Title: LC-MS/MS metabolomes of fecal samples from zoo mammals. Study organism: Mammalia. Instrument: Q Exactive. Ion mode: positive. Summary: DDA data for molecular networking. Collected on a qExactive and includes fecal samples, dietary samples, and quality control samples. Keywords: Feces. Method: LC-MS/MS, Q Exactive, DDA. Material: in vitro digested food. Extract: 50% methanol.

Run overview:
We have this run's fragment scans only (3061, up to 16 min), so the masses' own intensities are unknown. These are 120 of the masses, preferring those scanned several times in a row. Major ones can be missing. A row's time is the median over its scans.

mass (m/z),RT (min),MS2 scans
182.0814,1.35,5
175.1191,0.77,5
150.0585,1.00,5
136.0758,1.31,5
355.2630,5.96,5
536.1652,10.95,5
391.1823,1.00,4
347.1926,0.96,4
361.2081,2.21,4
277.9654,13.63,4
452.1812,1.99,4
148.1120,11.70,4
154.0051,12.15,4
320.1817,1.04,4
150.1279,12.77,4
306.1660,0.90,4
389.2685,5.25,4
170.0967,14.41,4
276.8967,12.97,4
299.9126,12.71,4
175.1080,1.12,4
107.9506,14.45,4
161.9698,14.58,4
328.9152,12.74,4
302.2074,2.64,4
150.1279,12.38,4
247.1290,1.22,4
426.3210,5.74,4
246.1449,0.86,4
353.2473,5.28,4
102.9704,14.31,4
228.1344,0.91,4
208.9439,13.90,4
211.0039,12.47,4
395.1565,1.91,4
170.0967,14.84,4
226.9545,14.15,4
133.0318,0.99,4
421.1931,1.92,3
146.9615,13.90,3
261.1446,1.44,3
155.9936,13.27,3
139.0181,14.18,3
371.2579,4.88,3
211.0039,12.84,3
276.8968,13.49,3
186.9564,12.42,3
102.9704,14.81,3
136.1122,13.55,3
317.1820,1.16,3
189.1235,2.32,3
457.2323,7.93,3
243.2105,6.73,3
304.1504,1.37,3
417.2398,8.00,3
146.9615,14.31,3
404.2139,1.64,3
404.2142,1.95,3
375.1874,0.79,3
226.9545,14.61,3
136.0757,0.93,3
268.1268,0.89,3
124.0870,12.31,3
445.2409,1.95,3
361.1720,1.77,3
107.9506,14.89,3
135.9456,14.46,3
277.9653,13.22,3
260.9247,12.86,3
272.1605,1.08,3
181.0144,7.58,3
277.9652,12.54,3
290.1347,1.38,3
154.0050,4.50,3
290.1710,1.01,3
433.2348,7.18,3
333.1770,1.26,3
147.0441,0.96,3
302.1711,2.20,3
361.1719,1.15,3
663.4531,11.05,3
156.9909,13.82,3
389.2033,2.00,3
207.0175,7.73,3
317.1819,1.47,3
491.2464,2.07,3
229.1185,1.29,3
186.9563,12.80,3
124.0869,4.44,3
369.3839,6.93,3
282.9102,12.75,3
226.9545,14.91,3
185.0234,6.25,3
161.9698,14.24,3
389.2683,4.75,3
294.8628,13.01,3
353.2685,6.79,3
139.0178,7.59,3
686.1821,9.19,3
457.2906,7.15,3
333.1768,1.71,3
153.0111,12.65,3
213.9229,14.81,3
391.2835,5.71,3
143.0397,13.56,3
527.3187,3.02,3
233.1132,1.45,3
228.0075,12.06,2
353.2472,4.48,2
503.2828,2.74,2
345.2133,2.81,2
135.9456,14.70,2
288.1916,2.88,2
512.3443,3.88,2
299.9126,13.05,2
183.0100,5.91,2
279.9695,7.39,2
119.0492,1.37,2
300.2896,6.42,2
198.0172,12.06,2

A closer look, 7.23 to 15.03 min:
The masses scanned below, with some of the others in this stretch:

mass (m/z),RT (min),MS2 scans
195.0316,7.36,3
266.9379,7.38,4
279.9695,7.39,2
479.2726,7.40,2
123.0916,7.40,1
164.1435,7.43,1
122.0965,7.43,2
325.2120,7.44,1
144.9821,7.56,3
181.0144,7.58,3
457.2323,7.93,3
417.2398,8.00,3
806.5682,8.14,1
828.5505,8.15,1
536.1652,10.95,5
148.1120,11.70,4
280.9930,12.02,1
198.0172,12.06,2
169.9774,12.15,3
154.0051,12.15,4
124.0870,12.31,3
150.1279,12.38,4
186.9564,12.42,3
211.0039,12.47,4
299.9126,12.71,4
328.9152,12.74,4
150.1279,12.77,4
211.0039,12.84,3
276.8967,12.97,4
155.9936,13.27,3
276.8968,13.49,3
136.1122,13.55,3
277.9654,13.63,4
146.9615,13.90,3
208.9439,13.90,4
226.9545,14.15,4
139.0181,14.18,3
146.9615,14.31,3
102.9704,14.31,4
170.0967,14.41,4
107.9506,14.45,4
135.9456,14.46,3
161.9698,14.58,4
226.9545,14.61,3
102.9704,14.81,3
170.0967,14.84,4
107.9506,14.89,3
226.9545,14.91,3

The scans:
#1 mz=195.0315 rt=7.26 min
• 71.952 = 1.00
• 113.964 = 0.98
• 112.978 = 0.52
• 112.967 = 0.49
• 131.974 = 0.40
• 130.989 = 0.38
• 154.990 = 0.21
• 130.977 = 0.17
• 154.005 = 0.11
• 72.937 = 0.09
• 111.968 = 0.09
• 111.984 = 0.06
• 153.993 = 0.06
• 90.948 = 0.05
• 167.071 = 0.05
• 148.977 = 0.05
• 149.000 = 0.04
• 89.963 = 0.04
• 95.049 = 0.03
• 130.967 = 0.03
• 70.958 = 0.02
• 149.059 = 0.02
Reads as inorganic or metal-containing ion. Estimated probability 0.80.

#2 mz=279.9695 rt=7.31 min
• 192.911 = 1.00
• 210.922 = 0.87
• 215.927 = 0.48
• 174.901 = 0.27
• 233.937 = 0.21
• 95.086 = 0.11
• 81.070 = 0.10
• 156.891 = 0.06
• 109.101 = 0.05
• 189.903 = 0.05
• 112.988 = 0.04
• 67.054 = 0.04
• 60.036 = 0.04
Reads as inorganic or metal-containing ion. Estimated probability 0.80.

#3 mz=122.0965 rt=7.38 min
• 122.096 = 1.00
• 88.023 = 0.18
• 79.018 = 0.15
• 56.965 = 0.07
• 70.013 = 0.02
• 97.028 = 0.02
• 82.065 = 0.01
Best ion formula, uncertain: C8H12N+. The call may need more than this one scan.

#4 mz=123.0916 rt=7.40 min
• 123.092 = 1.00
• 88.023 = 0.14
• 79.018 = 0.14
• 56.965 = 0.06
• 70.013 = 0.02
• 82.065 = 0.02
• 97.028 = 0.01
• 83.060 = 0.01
Best ion formula, uncertain: C7H11N2+. The call may need more than this one scan.

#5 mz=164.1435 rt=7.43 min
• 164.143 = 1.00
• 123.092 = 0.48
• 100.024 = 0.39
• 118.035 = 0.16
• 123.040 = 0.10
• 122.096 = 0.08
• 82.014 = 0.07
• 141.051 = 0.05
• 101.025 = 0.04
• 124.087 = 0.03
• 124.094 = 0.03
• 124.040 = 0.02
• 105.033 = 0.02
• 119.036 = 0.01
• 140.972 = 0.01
Best ion formula, uncertain: C11H18N+. The call may need more than this one scan. Some main peaks are unassigned, so the spectrum may be mixed.

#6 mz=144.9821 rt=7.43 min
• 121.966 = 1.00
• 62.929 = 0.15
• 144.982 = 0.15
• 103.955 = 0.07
Reads as inorganic or metal-containing ion. Estimated probability 0.80.

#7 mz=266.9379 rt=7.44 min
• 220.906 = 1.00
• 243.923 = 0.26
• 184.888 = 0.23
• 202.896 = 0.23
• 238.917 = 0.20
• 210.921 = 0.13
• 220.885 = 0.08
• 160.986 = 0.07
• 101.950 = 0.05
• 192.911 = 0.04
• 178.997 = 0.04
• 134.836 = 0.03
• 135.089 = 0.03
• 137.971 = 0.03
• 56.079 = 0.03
Reads as inorganic or metal-containing ion. Estimated probability 0.80.

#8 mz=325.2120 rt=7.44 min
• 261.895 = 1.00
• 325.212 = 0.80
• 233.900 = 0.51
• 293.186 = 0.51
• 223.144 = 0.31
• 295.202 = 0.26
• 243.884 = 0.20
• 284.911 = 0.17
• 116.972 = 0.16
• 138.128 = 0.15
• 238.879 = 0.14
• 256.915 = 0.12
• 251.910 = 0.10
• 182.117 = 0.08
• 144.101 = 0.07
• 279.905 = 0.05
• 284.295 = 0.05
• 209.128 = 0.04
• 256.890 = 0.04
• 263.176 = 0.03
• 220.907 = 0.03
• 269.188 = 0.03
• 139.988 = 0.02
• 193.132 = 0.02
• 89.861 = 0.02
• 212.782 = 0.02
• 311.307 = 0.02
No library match. No formula scored well. Losses from the precursor: CH2O to 295.202, CH4O to 293.186. Low-mass fragments fit 138.128 C9H16N+.

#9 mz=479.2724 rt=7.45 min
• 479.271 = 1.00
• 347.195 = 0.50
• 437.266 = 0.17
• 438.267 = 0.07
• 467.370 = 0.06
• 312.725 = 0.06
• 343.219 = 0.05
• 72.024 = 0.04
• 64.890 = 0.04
C23H40N2NaO7+; most likely C23H40N2O7 as [M+Na]+. No structure assigned. A better scan would help confirm this. Estimated probability 0.75.
Peak assignments:
  m/z 347.195 C17H28N2NaO4+ (loss of C6H12O3)
  m/z 437.266 C23H37N2O6+
  m/z 479.271 C23H40N2NaO7+ (precursor)

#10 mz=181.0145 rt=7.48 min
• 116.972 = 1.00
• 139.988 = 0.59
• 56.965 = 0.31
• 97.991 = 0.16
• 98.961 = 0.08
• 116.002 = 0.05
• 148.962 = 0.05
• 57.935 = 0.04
Reads as inorganic or metal-containing ion. Estimated probability 0.80.

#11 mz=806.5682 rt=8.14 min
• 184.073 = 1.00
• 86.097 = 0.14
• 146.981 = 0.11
[M+H]+ of PC 38:6, C46H80NO8P. Estimated probability 0.96.
Peak assignments:
  m/z 86.097 C5H12N+
  m/z 184.073 C5H15NO4P+

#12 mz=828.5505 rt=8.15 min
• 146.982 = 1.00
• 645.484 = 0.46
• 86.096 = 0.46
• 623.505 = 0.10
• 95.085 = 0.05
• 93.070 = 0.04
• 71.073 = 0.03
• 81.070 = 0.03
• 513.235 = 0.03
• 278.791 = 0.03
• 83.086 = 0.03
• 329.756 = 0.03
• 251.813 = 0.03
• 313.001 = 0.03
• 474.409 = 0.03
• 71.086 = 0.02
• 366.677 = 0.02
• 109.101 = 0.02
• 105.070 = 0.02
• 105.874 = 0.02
Appears at about the same time as scan 11, and together they fit one molecule, C46H80NO8P, as [M+H]+ there and [M+Na]+ here. The ion is then C46H80NNaO8P+.
Peak assignments:
  m/z 86.096 C5H12N+
  m/z 93.070 C7H9+
  m/z 95.085 C7H11+
  m/z 146.982 C2H5NaO4P+
  m/z 623.505 C41H67O4+

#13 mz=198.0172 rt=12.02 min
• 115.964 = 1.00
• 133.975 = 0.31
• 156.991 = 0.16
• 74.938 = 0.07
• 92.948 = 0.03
Reads as inorganic or metal-containing ion. Estimated probability 0.80.

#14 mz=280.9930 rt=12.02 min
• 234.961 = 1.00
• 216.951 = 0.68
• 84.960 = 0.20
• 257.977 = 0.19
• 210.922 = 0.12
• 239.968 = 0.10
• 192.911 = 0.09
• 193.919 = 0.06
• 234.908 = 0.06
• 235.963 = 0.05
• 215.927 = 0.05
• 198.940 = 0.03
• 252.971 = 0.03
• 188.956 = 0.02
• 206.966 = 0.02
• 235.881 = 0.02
Reads as inorganic or metal-containing ion. Estimated probability 0.80.

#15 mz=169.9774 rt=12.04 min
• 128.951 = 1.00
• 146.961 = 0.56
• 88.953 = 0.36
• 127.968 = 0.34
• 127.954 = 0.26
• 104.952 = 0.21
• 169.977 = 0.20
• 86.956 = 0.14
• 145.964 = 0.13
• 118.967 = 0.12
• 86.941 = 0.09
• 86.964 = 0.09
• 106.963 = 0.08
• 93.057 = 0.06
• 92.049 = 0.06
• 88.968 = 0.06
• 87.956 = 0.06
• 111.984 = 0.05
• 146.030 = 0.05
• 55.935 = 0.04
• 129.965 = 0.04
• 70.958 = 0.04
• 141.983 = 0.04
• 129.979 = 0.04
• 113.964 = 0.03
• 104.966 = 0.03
Reads as inorganic or metal-containing ion. Estimated probability 0.80.

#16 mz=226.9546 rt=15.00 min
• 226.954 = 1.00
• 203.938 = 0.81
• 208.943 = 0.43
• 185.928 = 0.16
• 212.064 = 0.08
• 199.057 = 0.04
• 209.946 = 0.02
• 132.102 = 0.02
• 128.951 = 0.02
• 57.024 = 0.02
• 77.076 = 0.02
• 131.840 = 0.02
Reads as salt cluster ion. Estimated probability 0.80.

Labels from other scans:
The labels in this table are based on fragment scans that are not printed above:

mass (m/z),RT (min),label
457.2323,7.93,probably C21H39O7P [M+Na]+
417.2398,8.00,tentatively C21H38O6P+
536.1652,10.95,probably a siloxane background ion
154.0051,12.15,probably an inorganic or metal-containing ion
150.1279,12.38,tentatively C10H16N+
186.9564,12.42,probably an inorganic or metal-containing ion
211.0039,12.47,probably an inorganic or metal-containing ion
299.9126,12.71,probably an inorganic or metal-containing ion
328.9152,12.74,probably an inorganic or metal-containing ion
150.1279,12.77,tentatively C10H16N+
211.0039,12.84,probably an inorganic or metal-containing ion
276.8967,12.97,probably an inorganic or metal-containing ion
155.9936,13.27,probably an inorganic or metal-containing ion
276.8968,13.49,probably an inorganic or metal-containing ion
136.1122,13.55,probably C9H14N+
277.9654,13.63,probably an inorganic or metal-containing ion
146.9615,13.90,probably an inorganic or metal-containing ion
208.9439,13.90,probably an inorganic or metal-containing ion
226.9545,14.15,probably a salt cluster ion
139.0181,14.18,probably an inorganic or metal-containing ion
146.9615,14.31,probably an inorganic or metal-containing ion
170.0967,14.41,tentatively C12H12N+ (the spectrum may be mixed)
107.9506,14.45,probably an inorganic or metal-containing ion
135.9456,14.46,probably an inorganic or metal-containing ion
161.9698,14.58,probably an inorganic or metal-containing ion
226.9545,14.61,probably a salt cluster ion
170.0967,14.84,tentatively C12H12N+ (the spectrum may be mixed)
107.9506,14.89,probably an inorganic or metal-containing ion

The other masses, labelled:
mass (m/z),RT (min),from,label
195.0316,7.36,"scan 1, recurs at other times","probably an inorganic or metal-containing ion (perhaps background, or a peak's tail)"
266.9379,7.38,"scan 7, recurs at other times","probably an inorganic or metal-containing ion (perhaps background, or a peak's tail)"
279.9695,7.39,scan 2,probably an inorganic or metal-containing ion
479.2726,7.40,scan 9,probably C23H40N2O7 [M+Na]+
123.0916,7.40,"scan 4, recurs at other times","tentatively C7H11N2+ (perhaps background, or a peak's tail)"
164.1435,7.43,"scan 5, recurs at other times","tentatively C11H18N+ (the spectrum may be mixed) (perhaps background, or a peak's tail)"
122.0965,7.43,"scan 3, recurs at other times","tentatively C8H12N+ (perhaps background, or a peak's tail)"
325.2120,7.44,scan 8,unknown
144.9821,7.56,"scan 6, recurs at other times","probably an inorganic or metal-containing ion (perhaps background, or a peak's tail)"
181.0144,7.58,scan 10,probably an inorganic or metal-containing ion
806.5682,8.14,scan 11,"PC 38:6, C46H80NO8P [M+H]+"
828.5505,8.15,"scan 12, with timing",probably [M+Na]+ of the molecule that gives 806.5682 (PC 38:6)
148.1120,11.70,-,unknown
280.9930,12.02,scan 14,probably an inorganic or metal-containing ion
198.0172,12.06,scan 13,probably an inorganic or metal-containing ion
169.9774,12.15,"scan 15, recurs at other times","probably an inorganic or metal-containing ion (perhaps background, or a peak's tail)"
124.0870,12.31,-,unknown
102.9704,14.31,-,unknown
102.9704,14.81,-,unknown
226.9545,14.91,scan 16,probably a salt cluster ion

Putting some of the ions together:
- At 8.14 min, 2 masses probably come from one molecule, PC 38:6 (C46H80NO8P): 806.5682 [M+H]+ and 828.5505 [M+Na]+.